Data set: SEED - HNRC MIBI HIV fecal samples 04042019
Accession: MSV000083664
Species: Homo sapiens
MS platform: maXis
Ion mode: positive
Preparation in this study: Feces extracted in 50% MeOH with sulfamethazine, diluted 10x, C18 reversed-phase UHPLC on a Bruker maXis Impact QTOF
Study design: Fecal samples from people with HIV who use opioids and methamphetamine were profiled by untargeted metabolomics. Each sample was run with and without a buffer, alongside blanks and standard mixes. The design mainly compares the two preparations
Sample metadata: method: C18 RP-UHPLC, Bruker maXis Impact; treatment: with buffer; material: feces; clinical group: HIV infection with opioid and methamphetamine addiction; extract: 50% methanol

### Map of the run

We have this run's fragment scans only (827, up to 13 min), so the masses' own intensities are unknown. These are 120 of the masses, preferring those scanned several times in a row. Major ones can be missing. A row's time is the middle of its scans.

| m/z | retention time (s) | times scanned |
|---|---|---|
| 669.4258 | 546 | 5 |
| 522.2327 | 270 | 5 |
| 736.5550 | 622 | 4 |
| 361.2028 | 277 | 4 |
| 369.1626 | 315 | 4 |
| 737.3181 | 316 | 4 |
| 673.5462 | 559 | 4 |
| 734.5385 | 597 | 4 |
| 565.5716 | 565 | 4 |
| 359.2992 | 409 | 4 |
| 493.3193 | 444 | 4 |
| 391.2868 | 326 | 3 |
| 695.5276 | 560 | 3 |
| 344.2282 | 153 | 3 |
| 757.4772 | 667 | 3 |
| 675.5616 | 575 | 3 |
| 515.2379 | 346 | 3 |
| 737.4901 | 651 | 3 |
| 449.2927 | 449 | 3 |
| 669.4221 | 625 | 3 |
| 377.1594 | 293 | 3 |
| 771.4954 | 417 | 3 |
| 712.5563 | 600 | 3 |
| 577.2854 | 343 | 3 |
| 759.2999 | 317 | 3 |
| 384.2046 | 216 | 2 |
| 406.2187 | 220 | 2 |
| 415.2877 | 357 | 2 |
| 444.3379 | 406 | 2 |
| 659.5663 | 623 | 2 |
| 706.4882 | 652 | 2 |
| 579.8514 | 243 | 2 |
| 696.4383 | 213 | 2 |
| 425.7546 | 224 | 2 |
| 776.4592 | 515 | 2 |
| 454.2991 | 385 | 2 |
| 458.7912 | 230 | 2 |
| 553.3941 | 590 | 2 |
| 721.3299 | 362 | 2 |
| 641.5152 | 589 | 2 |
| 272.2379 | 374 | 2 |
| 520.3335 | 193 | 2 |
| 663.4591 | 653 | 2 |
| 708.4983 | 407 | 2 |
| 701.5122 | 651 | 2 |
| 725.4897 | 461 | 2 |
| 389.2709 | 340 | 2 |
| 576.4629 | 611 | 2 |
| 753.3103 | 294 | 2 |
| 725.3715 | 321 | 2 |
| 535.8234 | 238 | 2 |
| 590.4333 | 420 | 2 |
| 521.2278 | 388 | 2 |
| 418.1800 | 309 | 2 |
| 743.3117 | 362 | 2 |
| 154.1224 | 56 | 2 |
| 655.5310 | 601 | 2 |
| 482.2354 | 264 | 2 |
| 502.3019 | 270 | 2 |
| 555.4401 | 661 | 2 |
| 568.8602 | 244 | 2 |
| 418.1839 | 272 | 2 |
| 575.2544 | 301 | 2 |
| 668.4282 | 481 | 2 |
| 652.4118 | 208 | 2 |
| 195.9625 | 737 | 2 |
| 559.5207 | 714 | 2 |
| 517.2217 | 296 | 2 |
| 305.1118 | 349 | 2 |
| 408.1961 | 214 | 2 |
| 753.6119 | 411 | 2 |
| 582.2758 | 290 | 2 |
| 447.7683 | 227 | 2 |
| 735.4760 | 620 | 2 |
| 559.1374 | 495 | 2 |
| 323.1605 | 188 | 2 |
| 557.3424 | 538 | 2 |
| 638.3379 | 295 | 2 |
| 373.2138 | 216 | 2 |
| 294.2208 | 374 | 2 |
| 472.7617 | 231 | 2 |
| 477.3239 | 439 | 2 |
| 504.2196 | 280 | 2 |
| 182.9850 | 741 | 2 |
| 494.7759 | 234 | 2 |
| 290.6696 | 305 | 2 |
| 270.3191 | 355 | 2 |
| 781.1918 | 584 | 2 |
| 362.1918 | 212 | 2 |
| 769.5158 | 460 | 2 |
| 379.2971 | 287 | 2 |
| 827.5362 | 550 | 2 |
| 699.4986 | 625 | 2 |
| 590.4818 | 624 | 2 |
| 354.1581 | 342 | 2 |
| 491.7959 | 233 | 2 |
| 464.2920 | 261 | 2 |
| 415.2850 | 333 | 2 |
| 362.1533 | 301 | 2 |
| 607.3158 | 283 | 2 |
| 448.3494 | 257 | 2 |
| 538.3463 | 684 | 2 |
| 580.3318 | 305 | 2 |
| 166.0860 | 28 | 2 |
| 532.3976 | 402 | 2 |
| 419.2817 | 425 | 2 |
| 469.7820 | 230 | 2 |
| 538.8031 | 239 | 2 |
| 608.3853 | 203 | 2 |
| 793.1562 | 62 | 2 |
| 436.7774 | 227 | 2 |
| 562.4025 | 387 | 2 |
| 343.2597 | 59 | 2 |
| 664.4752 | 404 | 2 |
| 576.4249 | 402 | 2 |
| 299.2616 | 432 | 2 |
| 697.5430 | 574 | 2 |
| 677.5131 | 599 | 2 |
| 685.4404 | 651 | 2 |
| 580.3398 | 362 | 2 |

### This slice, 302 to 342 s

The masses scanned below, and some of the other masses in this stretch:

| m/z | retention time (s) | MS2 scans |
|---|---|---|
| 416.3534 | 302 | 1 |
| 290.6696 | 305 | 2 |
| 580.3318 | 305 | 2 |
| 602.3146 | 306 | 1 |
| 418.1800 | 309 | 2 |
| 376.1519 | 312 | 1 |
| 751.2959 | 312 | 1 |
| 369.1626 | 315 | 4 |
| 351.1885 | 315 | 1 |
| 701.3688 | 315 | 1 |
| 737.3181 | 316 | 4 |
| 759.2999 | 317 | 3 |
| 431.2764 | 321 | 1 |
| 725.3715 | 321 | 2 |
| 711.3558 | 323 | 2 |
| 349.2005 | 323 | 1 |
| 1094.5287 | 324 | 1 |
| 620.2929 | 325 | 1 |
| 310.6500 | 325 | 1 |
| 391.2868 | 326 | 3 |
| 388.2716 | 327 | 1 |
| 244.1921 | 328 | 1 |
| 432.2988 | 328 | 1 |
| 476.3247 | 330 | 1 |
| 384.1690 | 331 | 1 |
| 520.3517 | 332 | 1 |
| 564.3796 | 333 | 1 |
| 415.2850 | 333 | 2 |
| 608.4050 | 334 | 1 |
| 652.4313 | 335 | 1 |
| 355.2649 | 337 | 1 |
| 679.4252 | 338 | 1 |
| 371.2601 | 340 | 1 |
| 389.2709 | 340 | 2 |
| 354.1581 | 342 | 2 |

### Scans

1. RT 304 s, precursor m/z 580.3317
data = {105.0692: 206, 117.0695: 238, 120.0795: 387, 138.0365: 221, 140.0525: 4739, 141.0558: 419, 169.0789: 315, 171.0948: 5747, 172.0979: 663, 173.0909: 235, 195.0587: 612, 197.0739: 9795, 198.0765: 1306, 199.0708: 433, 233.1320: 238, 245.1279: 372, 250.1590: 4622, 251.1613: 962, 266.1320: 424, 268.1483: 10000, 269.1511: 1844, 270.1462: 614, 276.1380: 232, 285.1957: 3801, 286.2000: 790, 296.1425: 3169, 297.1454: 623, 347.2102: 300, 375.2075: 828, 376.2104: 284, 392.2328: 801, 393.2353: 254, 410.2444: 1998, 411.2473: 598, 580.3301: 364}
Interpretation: C32H46N5O3S+; most likely C32H45N5O3S as [M+H]+. No structure assigned.
Candidates for C32H45N5O3S [M+H]+, with the chance of each:
- 0.60 CC(C)c1nc(CN(C)C(=O)NC(C(=O)NC(Cc2ccccc2)CC(O)C(N)Cc2ccccc2)C(C)C)cs1
- 0.40 something else
Peak formulas, by exact mass:
- 580.3301 C32H46N5O3S+ precursor
- 285.1957 C18H25N2O+
- 270.1462 C17H20NO2+
- 268.1483 C13H22N3OS+
- 266.1320 C13H20N3OS+
- 197.0739 C9H13N2OS+
- 195.0587 C9H11N2OS+
- 171.0948 C8H15N2S+
- 140.0525 C7H10NS+

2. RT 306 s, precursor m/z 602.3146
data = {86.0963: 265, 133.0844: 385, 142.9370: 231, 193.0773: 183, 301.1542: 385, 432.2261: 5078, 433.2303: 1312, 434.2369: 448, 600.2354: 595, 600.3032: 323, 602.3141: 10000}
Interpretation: Appears at about the same time as scan 1, and together they fit one molecule, C32H45N5O3S, as [M+H]+ there and [M+Na]+ here. So this ion is probably C32H45N5NaO3S+.
Candidates for C32H45N5O3S [M+Na]+, with the chance of each:
- 0.49 CC(C)c1nc(CN(C)C(=O)NC(C(=O)NC(Cc2ccccc2)CC(O)C(N)Cc2ccccc2)C(C)C)cs1
- 0.51 something else
Peak formulas, by exact mass:
- 602.3141 C32H45N5NaO3S+ precursor
- 86.0963 C5H12N+

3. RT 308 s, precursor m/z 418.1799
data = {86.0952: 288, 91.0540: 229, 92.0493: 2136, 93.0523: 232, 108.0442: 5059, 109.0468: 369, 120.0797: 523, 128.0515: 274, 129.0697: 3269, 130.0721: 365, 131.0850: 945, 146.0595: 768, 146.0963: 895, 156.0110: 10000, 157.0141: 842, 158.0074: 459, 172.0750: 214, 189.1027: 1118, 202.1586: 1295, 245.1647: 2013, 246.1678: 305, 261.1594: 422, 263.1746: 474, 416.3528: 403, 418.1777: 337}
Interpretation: Tentatively CC(C)CN(CC1OC(=O)NC1Cc1ccccc1)S(=O)(=O)c1ccc(N)cc1 or a related isomer (C21H27N3O4S, [M+H]+).
Candidates for C21H27N3O4S [M+H]+, with the chance of each:
- 0.35 CC(C)CN(CC1OC(=O)NC1Cc1ccccc1)S(=O)(=O)c1ccc(N)cc1
- 0.07 CC(C)CN(CC(O)C(Cc1ccccc1)N=C=O)S(=O)(=O)c1ccc(N)cc1
- 0.58 something else
Peak formulas, by exact mass:
- 418.1777 C21H28N3O4S+ precursor
- 263.1746 C15H23N2O2+ loss of C6H5NO2S
- 261.1594 C15H21N2O2+ loss of C6H7NO2S
- 245.1647 C15H21N2O+ loss of C6H7NO3S
- 202.1586 C14H20N+
- 189.1027 C11H13N2O+
- 156.0110 C6H6NO2S+
- 146.0963 C10H12N+
- 146.0595 C9H8NO+
- 131.0850 C10H11+
- 129.0697 C10H9+
- 120.0797 C8H10N+
- 108.0442 C6H6NO+
- 92.0493 C6H6N+

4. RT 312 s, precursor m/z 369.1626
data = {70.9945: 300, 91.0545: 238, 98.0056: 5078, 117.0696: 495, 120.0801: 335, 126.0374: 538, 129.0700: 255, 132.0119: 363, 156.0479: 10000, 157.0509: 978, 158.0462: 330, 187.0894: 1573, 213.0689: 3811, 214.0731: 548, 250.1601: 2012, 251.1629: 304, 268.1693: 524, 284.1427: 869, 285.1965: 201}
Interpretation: Ranked ion formulas (unconfirmed): C21H25N2O2S+, score 0.16. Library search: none.

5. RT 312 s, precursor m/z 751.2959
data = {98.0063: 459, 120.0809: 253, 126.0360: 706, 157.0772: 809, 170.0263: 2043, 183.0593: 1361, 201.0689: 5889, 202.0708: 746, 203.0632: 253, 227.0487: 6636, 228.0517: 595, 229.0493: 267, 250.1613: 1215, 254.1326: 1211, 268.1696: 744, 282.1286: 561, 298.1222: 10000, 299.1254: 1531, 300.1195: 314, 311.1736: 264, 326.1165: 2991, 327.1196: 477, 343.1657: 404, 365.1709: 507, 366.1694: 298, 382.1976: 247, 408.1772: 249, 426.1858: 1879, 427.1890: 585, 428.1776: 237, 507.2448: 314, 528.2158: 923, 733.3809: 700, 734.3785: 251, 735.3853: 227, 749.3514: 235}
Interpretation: Tentative composition C37H47N6O7S2+.
Candidates for C37H46N6O7S2 [M+H]+, with the chance of each:
- 0.16 CC(C(=O)O)c1nc(CN(C)C(=O)NC(C(=O)NC(Cc2ccccc2)CC(O)C(Cc2ccccc2)NC(=O)OCc2cncs2)C(C)C)cs1 (in silico)
- 0.84 something else
Peak formulas, by exact mass:
- 250.1613 C15H24NS+
- 170.0263 C7H8NO2S+
- 157.0772 C10H9N2+
- 126.0360 C6H8NS+
- 98.0063 C4H4NS+

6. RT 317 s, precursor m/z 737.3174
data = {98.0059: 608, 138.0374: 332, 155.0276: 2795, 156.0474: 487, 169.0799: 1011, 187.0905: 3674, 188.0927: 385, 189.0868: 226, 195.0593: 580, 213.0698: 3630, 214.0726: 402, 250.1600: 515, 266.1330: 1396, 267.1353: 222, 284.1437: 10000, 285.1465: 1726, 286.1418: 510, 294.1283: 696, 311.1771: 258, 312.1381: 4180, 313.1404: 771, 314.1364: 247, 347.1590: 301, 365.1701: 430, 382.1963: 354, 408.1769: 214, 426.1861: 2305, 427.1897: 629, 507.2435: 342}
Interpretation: Tentatively Hydroxy Ritonavir, CC(C)C(NC(=O)N(C)Cc1csc(C(C)(C)O)n1)C(=O)NC(Cc1ccccc1)CC(O)C(Cc1ccccc1)NC(=O)OCc1cncs1 (C37H48N6O6S2, [M+H]+).
Candidates for C37H48N6O6S2 [M+H]+, with the chance of each:
- 0.67 Hydroxy Ritonavir, CC(C)C(NC(=O)N(C)Cc1csc(C(C)(C)O)n1)C(=O)NC(Cc1ccccc1)CC(O)C(Cc1ccccc1)NC(=O)OCc1cncs1
- 0.33 something else
Peak formulas, by exact mass:
- 187.0905 C8H15N2OS+
- 156.0474 C7H10NOS+
- 155.0276 C6H7N2OS+
- 98.0059 C4H4NS+

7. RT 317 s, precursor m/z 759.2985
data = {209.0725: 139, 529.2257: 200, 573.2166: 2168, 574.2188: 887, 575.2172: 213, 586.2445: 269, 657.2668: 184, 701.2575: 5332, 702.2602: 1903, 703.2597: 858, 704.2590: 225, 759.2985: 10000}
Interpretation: Comes out with scan 6, and the two masses fit one molecule, C37H48N6O6S2, as [M+H]+ there and [M+Na]+ here. So this ion is probably C37H48N6NaO6S2+.

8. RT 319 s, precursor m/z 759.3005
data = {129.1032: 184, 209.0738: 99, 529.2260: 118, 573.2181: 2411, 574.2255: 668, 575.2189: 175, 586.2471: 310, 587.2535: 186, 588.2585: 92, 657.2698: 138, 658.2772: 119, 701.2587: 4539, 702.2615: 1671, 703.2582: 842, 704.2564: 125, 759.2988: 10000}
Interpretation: Appears at about the same time as scan 6, and the two masses fit one molecule, C37H48N6O6S2, as [M+H]+ there and [M+Na]+ here. That would make the ion C37H48N6NaO6S2+.
Peak formulas, by exact mass:
- 759.2988 C37H48N6NaO6S2+ precursor
- 129.1032 C6H13N2O+

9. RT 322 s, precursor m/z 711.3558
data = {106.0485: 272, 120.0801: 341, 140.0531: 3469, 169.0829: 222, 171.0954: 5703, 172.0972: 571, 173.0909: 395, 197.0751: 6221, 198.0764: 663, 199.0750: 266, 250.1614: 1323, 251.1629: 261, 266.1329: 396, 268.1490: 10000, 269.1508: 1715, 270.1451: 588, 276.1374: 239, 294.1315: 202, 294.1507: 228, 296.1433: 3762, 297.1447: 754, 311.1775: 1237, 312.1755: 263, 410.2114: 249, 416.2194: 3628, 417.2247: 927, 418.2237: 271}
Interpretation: C36H51N6O7S+; most likely C36H50N6O7S as [M+H]+. No structure assigned.
Peak formulas, by exact mass:
- 250.1614 C15H24NS+
- 171.0954 C8H15N2S+
- 140.0531 C7H10NS+

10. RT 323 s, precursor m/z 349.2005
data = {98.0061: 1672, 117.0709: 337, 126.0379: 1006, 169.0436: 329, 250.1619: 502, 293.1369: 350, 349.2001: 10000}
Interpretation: Losses from the precursor: C4H8 to 293.1369. Ranked ion formulas (unconfirmed): C16H33N2O2S2+, score 0.10. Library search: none.

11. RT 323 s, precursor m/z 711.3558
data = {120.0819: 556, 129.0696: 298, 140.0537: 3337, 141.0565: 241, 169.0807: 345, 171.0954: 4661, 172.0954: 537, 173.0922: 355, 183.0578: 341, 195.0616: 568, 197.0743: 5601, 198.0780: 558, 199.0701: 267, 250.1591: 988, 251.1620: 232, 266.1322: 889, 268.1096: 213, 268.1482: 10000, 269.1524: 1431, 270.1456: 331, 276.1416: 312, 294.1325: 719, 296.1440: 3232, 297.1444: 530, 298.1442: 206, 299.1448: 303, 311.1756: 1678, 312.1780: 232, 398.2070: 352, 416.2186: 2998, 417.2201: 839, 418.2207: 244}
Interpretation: C36H51N6O7S+; most likely C36H50N6O7S as [M+H]+. No structure assigned.
Peak formulas, by exact mass:
- 197.0743 C9H13N2OS+
- 171.0954 C8H15N2S+
- 120.0819 C8H10N+

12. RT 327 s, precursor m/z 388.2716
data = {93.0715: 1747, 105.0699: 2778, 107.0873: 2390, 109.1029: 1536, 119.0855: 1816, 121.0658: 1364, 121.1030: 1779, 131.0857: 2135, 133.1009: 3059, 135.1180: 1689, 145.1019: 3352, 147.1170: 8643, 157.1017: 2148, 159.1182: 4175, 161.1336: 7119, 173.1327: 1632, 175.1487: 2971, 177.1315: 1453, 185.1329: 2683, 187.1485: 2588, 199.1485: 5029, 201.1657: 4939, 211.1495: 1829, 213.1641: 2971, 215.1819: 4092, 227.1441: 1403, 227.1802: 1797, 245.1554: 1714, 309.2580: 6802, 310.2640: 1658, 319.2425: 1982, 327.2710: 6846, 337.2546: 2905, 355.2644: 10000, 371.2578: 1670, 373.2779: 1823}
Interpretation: By mass alone: 173.1327 C13H17+, 157.1017 C12H13+, 147.1170 C11H15+, 135.1180 C10H15+, 131.0857 C10H11+, 119.0855 C9H11+, 105.0699 C8H9+. No formula scored well. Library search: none.

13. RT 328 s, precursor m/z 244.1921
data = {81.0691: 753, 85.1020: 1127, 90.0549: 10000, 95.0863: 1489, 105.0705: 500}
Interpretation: C13H26NO3+; most likely C13H25NO3 as [M+H]+. No structure assigned. Class: Carboxylic acids and derivatives.
Candidates for C13H25NO3 [M+H]+, with the chance of each:
- 0.24 Ala-C10:0, CCCCCCCCCC(=O)NC(C)C(=O)O
- 0.76 something else
Peak formulas, by exact mass:
- 105.0705 C8H9+
- 95.0863 C7H11+ loss of C6H15NO3
- 90.0549 C3H8NO2+ loss of C10H18O
- 85.1020 C6H13+ loss of C7H13NO3
- 81.0691 C6H9+ loss of C7H17NO3

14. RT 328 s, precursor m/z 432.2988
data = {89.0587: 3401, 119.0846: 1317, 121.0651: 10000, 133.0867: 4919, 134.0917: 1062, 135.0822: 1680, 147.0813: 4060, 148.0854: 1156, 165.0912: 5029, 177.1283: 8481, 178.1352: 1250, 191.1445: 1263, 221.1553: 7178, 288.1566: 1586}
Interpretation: C22H42NO7+; most likely C22H38O7 as [M+NH4]+. No structure assigned. This scan alone may not settle the call.
Candidates for C22H38O7 [M+NH4]+, with the chance of each:
- 0.10 CC(C)(C)c1ccc(OCCOCCOCCOCCOCCOCCO)cc1 (in silico)
- 0.90 something else
Peak formulas, by exact mass:
- 221.1553 C14H21O2+
- 191.1445 C13H19O+
- 177.1283 C12H17O+
- 165.0912 C10H13O2+
- 147.0813 C10H11O+
- 133.0867 C6H13O3+
- 121.0651 C8H9O+
- 119.0846 C9H11+
- 89.0587 C4H9O2+

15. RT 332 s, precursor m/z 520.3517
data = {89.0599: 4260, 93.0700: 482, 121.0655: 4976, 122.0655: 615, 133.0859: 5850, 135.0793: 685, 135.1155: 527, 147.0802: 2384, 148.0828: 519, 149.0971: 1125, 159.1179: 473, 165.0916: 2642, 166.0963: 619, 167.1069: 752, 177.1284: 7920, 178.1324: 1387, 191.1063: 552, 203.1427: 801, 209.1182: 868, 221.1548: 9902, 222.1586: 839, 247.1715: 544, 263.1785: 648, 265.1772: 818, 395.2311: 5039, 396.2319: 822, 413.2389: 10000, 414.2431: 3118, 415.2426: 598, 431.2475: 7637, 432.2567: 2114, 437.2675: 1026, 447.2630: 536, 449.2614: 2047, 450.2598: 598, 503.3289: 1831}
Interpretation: The ion is C26H50NO9+.
Peak formulas, by exact mass:
- 432.2567 C21H38NO8+ loss of C5H12O
- 395.2311 C18H35O9+ loss of C8H15N
- 265.1772 C16H25O3+
- 263.1785 C20H23+
- 221.1548 C14H21O2+
- 209.1182 C12H17O3+
- 203.1427 C14H19O+
- 191.1063 C12H15O2+
- 177.1284 C12H17O+
- 167.1069 C10H15O2+
- 165.0916 C10H13O2+
- 159.1179 C12H15+
- 149.0971 C10H13O+
- 147.0802 C10H11O+
- 135.1155 C10H15+
- 135.0793 C9H11O+
- 133.0859 C6H13O3+
- 121.0655 C8H9O+
- 93.0700 C7H9+
- 89.0599 C4H9O2+

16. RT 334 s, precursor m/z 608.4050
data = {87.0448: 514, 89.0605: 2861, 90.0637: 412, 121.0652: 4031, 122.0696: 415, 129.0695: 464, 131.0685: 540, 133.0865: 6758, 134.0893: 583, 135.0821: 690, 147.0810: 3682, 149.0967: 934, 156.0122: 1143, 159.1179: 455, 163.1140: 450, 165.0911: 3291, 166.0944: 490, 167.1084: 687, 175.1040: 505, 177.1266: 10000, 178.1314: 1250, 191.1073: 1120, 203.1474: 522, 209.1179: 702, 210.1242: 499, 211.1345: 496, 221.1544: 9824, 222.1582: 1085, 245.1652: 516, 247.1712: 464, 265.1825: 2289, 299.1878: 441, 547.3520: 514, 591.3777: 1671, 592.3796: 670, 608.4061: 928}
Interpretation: The ion is C30H58NO11+. This scan alone may not settle the call.
Peak formulas, by exact mass:
- 608.4061 C30H58NO11+ precursor
- 591.3777 C30H55O11+ loss of NH3
- 547.3520 C28H51O10+ loss of C2H7NO
- 247.1712 C16H23O2+
- 221.1544 C14H21O2+
- 209.1179 C12H17O3+
- 191.1073 C12H15O2+
- 177.1266 C12H17O+
- 165.0911 C10H13O2+
- 159.1179 C12H15+
- 156.0122 C2H6NO7+
- 149.0967 C10H13O+
- 147.0810 C10H11O+
- 133.0865 C6H13O3+
- 131.0685 C6H11O3+
- 129.0695 C10H9+
- 121.0652 C8H9O+
- 89.0605 C4H9O2+
- 87.0448 C4H7O2+

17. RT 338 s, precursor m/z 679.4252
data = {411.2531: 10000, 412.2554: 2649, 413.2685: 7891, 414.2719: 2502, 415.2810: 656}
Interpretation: Tentative composition C34H63O13+. Another ion of the same compound would help confirm this. Some main peaks are unassigned, so the spectrum may be mixed.

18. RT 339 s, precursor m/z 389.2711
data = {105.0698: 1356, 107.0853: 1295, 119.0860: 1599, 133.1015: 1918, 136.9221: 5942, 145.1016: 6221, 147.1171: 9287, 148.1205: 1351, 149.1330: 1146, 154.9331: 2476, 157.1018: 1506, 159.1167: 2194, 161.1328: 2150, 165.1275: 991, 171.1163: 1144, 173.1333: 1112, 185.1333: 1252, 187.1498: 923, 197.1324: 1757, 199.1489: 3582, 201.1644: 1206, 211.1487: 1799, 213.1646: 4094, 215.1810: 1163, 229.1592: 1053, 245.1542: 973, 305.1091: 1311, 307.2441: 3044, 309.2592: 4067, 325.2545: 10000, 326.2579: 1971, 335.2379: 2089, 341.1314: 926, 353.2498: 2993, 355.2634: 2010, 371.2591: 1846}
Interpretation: Tentative composition C24H37O4+. This scan alone may not settle the call.
Peak formulas, by exact mass:
- 371.2591 C24H35O3+ loss of H2O
- 353.2498 C24H33O2+ loss of 2 H2O
- 335.2379 C24H31O+ loss of 3 H2O
- 325.2545 C23H33O+ loss of CH2O2 + H2O
- 309.2592 C23H33+ loss of CH4O4
- 307.2441 C23H31+
- 245.1542 C16H21O2+ loss of C8H16O2
- 229.1592 C16H21O+ loss of C8H16O3
- 215.1810 C16H23+ loss of C8H14O4
- 213.1646 C16H21+ loss of C8H16O4
- 211.1487 C16H19+ loss of C8H18O4
- 201.1644 C15H21+ loss of C9H16O4
- 199.1489 C15H19+ loss of C9H18O4
- 197.1324 C15H17+ loss of C9H20O4
- 185.1333 C14H17+
- 173.1333 C13H17+
- 171.1163 C13H15+
- 165.1275 C11H17O+
- 161.1328 C12H17+
- 159.1167 C12H15+
- 157.1018 C12H13+
- 149.1330 C11H17+
- 147.1171 C11H15+
- 145.1016 C11H13+
- 133.1015 C10H13+
- 119.0860 C9H11+
- 107.0853 C8H11+
- 105.0698 C8H9+

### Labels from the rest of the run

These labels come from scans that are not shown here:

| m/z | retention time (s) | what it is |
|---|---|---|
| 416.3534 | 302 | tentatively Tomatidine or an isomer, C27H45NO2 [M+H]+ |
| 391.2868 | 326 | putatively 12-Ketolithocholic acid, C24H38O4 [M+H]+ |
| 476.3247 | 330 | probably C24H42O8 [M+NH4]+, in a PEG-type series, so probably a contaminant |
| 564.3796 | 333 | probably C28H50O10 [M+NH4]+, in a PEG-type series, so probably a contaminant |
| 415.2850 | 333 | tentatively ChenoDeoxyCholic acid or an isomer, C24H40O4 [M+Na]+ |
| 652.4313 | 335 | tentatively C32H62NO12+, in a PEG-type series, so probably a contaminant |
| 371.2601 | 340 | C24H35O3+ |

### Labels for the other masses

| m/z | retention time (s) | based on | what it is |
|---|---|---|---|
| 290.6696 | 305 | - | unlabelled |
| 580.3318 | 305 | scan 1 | probably C32H45N5O3S [M+H]+ |
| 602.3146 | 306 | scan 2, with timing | probably [M+Na]+ of the molecule that gives 580.3318 (C32H45N5O3S) |
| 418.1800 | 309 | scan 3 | tentatively CC(C)CN(CC1OC(=O)NC1Cc1ccccc1)S(=O)(=O)c1ccc(N)cc1 or an isomer, C21H27N3O4S [M+H]+ |
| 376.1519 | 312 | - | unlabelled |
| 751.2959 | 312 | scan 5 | tentatively C37H47N6O7S2+ |
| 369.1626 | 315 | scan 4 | unlabelled |
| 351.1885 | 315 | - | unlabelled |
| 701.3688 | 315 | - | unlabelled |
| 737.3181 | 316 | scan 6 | tentatively Hydroxy Ritonavir, C37H48N6O6S2 [M+H]+ |
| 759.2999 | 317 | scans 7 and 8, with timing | probably [M+Na]+ of the molecule that gives 737.3181 (tentatively Hydroxy Ritonavir) |
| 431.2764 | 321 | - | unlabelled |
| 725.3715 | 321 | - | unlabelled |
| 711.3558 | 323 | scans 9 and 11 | probably C36H50N6O7S [M+H]+ |
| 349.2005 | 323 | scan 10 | unlabelled |
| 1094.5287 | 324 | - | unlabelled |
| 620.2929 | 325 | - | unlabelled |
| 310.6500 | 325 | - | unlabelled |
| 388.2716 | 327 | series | likely a PEG-type polymer or detergent, in a series with steps of C2H4O |
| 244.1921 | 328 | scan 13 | probably C13H25NO3 [M+H]+ |
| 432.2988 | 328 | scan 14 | probably C22H38O7 [M+NH4]+, in a PEG-type series, so probably a contaminant |
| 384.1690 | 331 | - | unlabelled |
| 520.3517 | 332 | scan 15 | C26H50NO9+, in a PEG-type series, so probably a contaminant |
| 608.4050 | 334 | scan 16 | probably C30H58NO11+, in a PEG-type series, so probably a contaminant |
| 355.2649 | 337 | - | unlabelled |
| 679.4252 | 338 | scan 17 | tentatively C34H63O13+ (the spectrum may be mixed) |
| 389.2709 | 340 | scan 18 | tentatively C24H37O4+ |
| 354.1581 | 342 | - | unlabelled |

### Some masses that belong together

- At 305 s, 2 masses probably come from one molecule, C32H45N5O3S: 580.3318 [M+H]+ and 602.3146 [M+Na]+.
- At 316 s, 2 masses probably come from one molecule, tentatively Hydroxy Ritonavir (C37H48N6O6S2): 737.3181 [M+H]+ and 759.2999 [M+Na]+.